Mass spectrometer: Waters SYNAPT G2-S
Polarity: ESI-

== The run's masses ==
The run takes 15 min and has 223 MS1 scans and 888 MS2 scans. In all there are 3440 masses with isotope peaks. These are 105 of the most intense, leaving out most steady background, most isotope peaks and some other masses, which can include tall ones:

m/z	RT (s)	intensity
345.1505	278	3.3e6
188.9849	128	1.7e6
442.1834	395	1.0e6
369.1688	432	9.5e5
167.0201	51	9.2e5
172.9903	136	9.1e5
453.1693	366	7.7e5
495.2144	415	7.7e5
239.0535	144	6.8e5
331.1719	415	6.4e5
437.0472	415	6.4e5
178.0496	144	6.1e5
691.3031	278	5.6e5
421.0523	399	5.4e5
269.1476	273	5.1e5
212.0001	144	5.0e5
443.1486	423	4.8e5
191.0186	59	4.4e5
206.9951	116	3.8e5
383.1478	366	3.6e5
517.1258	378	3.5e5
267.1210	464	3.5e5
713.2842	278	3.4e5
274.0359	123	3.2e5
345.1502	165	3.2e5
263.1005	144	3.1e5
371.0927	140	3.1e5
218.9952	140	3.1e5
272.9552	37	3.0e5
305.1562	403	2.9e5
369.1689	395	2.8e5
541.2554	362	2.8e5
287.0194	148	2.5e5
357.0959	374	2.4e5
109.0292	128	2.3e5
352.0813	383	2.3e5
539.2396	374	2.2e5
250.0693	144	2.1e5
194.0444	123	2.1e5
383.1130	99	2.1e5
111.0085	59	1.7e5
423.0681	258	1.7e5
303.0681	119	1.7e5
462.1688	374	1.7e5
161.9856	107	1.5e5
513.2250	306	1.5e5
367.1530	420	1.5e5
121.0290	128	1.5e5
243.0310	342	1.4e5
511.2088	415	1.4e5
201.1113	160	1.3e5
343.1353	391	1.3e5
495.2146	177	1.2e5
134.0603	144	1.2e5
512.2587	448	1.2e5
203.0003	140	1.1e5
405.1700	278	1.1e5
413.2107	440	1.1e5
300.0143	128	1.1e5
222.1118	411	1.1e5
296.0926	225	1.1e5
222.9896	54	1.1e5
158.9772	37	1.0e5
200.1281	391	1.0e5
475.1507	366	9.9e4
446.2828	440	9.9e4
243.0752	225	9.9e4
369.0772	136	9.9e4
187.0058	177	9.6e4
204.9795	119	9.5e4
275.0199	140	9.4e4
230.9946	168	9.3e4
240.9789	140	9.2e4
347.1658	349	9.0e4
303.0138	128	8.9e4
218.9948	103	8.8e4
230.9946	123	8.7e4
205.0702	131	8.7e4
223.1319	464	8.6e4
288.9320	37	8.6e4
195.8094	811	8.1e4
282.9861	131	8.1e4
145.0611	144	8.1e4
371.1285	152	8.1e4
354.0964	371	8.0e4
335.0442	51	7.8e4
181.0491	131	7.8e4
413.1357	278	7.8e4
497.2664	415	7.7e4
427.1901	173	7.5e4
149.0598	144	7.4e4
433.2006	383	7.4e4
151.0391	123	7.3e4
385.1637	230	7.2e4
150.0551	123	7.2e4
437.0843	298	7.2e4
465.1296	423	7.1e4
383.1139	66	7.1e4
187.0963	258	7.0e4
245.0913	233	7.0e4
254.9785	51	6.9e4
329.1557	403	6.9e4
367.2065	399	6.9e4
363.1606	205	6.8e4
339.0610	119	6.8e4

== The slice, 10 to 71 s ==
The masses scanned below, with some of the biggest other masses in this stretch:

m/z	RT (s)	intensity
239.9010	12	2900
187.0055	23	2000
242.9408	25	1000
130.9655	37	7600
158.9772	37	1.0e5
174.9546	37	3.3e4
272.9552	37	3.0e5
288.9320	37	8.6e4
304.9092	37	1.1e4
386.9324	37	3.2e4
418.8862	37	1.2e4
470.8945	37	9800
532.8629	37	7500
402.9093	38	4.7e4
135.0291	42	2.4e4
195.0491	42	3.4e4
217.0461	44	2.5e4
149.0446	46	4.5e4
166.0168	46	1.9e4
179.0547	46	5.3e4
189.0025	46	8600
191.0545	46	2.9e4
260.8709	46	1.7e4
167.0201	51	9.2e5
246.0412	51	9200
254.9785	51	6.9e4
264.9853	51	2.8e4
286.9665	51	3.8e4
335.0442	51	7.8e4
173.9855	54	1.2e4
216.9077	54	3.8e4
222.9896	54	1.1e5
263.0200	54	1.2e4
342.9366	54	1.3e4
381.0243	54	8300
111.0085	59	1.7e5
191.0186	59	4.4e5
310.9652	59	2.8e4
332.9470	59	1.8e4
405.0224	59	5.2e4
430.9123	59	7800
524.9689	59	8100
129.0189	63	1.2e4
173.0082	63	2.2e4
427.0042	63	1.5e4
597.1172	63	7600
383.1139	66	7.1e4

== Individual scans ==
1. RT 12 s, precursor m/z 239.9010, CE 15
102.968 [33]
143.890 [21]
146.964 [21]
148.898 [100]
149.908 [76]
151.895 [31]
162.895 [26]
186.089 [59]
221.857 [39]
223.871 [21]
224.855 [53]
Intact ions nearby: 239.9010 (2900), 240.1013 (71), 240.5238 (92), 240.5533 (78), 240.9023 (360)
Likely inorganic or metal-containing ion. A better scan would help confirm this. Estimated probability 0.78.

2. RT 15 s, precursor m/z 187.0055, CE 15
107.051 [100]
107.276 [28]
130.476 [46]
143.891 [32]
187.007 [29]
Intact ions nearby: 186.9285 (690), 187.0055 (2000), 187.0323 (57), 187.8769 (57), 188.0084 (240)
Composition C7H7O4S-; not identified further. A better scan would help confirm this.

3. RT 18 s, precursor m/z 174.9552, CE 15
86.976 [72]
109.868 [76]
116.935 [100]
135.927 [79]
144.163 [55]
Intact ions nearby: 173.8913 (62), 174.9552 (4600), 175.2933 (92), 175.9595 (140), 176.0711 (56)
Likely inorganic or metal-containing ion. A better scan would help confirm this. Estimated probability 0.78.

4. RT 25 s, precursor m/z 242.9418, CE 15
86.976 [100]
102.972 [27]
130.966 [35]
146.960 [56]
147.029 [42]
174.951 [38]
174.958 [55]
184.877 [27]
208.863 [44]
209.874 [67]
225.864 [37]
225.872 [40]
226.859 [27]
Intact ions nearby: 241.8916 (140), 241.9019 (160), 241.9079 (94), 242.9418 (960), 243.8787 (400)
Likely inorganic or metal-containing ion. A better scan would help confirm this. Estimated probability 0.78.

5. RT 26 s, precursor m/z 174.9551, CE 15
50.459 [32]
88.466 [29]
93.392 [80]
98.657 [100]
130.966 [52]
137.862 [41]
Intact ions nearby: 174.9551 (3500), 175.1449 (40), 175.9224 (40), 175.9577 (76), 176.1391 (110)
Likely inorganic or metal-containing ion. A better scan would help confirm this. Estimated probability 0.78.

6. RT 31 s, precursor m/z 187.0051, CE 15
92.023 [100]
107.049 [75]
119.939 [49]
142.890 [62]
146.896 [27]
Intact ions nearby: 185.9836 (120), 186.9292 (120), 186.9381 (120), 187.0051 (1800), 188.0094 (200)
Composition C7H7O4S-; not identified further. A better scan would help confirm this. Much of the strong signal is not assigned to this ion.

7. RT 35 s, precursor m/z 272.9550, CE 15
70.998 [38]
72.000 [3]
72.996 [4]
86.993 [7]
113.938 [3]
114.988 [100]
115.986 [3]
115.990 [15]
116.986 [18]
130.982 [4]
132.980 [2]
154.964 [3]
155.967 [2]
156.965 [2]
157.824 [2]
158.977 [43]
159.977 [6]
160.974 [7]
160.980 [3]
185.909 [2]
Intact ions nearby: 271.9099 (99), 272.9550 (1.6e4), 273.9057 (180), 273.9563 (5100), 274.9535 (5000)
Likely inorganic or metal-containing ion. Estimated probability 0.80.

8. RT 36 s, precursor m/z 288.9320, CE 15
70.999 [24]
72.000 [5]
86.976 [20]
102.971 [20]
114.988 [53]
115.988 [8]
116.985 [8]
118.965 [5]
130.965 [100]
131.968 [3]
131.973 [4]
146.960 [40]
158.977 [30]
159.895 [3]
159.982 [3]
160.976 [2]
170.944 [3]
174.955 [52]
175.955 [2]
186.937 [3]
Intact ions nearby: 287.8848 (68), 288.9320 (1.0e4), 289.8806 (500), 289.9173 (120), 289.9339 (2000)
Likely inorganic or metal-containing ion. Estimated probability 0.80.

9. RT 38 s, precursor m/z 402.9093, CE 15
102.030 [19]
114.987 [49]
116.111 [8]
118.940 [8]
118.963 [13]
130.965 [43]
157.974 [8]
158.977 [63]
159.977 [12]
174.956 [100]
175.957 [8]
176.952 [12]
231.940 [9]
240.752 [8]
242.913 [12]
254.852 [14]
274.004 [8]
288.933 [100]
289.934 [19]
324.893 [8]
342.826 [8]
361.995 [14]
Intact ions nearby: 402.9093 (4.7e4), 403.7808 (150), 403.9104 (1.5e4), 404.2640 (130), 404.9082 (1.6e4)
Likely inorganic or metal-containing ion. Estimated probability 0.80.

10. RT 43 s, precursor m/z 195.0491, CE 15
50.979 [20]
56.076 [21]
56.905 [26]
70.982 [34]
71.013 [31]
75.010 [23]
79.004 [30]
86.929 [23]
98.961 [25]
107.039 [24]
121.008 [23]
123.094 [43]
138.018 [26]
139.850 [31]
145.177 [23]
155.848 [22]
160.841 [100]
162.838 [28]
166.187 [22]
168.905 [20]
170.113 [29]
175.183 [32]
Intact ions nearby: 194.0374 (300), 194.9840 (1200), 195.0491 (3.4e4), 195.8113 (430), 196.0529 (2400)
Ion formula probably C6H11O7-. A better scan would help confirm this. Much of the strong signal is not assigned to this ion.

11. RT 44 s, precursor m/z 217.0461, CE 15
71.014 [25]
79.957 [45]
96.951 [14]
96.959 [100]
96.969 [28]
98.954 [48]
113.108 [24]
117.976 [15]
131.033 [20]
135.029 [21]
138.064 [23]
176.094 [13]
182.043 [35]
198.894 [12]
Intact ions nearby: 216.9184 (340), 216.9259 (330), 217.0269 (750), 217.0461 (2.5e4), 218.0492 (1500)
Likely inorganic or metal-containing ion. A better scan would help confirm this. Estimated probability 0.77.

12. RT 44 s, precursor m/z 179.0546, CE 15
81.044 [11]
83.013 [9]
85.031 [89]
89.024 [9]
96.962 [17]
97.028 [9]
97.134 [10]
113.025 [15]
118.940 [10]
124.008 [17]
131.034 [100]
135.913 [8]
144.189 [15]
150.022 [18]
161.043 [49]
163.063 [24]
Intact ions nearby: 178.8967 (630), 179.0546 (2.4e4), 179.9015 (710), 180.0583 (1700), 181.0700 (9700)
C6H11O6-; most likely C6H12O6 as [M-H]-. No structure assigned. A better scan would help confirm this. Estimated probability 0.89.
Possible structures for C6H12O6 [M-H]- (probability):
- 0.16 3,4,5,6,6-pentahydroxyhexanal, O=CCC(O)C(O)C(O)C(O)O
- 0.84 none of these
Fragment ions:
- 83.013 C4H3O2-
- 85.031 C4H5O2- (C2H6O4 lost)
- 89.024 C3H5O3- (C3H6O3 lost)
- 113.025 C5H5O3-
- 131.034 C5H7O4- (CH4O2 lost)

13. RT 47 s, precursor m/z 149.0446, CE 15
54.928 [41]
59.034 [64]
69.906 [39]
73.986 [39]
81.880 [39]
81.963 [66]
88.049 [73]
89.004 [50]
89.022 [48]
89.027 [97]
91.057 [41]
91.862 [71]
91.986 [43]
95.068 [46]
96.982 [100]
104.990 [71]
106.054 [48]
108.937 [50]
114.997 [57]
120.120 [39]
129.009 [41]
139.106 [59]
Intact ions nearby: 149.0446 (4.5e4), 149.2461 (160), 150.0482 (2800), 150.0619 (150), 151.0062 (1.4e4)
Composition C5H9O5-; not identified further. A better scan would help confirm this. Much of the strong signal is not assigned to this ion.

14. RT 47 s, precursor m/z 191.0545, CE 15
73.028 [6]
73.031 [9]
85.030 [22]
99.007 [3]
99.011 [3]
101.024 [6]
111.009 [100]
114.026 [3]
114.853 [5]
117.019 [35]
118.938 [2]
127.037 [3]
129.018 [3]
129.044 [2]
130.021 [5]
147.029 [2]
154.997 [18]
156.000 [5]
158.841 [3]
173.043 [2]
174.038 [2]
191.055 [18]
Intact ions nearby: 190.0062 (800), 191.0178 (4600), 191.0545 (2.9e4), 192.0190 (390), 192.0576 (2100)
Composition C7H11O6-; not identified further. Estimated probability 0.93.
Fragment ions:
- 73.031 C3H5O2- (C4H6O4 lost)
- 85.030 C4H5O2- (C3H6O4 lost)
- 101.024 C4H5O3- (C3H6O3 lost)
- 111.009 C5H3O3-
- 117.019 C4H5O4- (C3H6O2 lost)
- 191.055 C7H11O6- precursor

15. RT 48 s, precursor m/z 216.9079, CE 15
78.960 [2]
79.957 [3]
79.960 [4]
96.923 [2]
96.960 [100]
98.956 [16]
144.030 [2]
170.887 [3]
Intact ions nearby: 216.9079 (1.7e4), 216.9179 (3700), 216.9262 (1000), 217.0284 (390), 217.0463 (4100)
Likely inorganic or metal-containing ion. Estimated probability 0.80.

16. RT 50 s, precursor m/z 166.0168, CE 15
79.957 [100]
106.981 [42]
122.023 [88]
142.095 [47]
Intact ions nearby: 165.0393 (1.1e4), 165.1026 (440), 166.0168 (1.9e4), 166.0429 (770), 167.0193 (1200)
[M-H]- of C4H9NO4S, probably N-Acetyltaurine, CC(=O)NCCS(=O)(=O)O. A better scan would help confirm this. Estimated probability 0.72.
Possible structures for C4H9NO4S [M-H]- (probability):
- 0.72 N-Acetyltaurine, CC(=O)NCCS(=O)(=O)O
- 0.28 none of these
Fragment ions:
- 106.981 C2H3O3S- (C2H5NO lost)

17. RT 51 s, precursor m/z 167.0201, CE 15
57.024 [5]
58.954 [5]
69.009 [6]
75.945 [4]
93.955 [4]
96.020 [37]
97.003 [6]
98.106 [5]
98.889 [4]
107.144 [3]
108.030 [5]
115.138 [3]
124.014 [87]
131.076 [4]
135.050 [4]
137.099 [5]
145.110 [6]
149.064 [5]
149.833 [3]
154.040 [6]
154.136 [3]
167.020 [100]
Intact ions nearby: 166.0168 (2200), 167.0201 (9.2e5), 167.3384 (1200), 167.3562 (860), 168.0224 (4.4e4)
Tentatively Uric acid, O=c1[nH]c(=O)c2[nH]c(O)nc2[nH]1 (C5H4N4O3, [M-H]-). Estimated probability 0.61.
Possible structures for C5H4N4O3 [M-H]- (probability):
- 0.61 Uric acid, O=c1[nH]c(=O)c2[nH]c(O)nc2[nH]1
- 0.08 2,4-dihydro-1H-pyrazolo[4,3-d]pyrimidine-3,5,7-trione, O=c1[nH]c(=O)c2[nH][nH]c(=O)c2[nH]1
- 0.31 none of these
Fragment ions:
- 69.009 C2HN2O- (C3H2N2O2 lost)
- 96.020 C3H2N3O- (C2HNO2 lost)
- 97.003 C3HN2O2- (C2H2N2O lost)
- 124.014 C4H2N3O2- (HNCO lost)
- 167.020 C5H3N4O3- precursor

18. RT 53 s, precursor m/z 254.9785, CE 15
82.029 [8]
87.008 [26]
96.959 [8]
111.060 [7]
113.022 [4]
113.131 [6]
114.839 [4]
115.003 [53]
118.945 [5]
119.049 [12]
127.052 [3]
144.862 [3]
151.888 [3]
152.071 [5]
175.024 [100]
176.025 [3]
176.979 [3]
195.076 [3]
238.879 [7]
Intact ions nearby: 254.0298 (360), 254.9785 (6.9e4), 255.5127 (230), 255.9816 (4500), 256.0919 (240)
No confident formula. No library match.

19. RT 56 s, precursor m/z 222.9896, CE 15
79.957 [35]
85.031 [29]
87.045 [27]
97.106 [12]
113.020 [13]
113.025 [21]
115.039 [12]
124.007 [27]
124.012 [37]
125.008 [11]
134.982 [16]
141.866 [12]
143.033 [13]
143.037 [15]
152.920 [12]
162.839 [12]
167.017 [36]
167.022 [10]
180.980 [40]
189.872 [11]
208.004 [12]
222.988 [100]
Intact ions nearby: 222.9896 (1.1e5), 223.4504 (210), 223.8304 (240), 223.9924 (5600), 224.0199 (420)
Precursor loses C2H2O to 180.980, SO3 to 143.033. No confident formula. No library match.

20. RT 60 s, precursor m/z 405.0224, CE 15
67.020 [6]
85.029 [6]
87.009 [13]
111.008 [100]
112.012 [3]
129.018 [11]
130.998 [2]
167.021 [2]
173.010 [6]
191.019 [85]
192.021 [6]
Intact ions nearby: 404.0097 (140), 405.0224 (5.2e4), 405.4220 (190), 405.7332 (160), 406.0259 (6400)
Formula candidates: C17H13N2O6S2- 0.18. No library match.

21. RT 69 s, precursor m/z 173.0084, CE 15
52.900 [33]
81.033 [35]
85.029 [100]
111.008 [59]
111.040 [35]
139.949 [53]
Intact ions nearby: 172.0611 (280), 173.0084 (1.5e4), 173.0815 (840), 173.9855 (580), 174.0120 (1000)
C6H5O6-; most likely C6H6O6 as [M-H]-. No structure assigned. Estimated probability 0.96.
Possible structures for C6H6O6 [M-H]- (probability):
- 0.37 Aconitic acid, O=C(O)C=C(CC(=O)O)C(=O)O
- 0.05 3,4-dihydroxyhexa-2,4-dienedioic acid, O=C(O)C=C(O)C(O)=CC(=O)O
- 0.05 2,2-diformylbutanedioic acid, O=CC(C=O)(CC(=O)O)C(=O)O
- 0.53 none of these
Fragment ions:
- 85.029 C4H5O2- (C2O4 lost)
- 111.008 C5H3O3- (CH2O3 lost)

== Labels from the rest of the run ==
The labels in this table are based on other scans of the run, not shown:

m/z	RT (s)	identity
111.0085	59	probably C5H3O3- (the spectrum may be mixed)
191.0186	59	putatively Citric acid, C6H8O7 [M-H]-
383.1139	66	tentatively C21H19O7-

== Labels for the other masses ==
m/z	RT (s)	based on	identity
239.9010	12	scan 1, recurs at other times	probably an inorganic or metal-containing ion (perhaps background, or a peak's tail)
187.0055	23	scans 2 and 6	probably C7H7O4S-
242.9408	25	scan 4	probably an inorganic or metal-containing ion
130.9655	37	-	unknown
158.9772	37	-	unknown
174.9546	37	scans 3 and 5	probably an inorganic or metal-containing ion
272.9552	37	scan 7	probably an inorganic or metal-containing ion
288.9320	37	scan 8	probably an inorganic or metal-containing ion
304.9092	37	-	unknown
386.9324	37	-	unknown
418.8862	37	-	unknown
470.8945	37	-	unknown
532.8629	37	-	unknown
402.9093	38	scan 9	probably an inorganic or metal-containing ion
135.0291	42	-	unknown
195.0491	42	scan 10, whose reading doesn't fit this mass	unknown
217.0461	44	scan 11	probably an inorganic or metal-containing ion
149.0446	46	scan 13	probably C5H9O5- (the spectrum may be mixed)
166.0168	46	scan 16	likely N-Acetyltaurine, C4H9NO4S [M-H]-
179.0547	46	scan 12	probably C6H12O6 [M-H]-
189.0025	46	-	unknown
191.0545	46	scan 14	C7H11O6-
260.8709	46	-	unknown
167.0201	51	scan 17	tentatively Uric acid, C5H4N4O3 [M-H]-
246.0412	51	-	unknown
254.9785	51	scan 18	unknown
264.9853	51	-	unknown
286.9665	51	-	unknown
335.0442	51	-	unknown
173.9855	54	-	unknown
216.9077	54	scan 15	probably an inorganic or metal-containing ion
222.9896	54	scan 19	unknown
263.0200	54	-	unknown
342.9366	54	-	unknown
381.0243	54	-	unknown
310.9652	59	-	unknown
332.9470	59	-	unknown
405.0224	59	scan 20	unknown
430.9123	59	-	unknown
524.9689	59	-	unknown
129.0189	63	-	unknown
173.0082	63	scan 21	probably C6H6O6 [M-H]-
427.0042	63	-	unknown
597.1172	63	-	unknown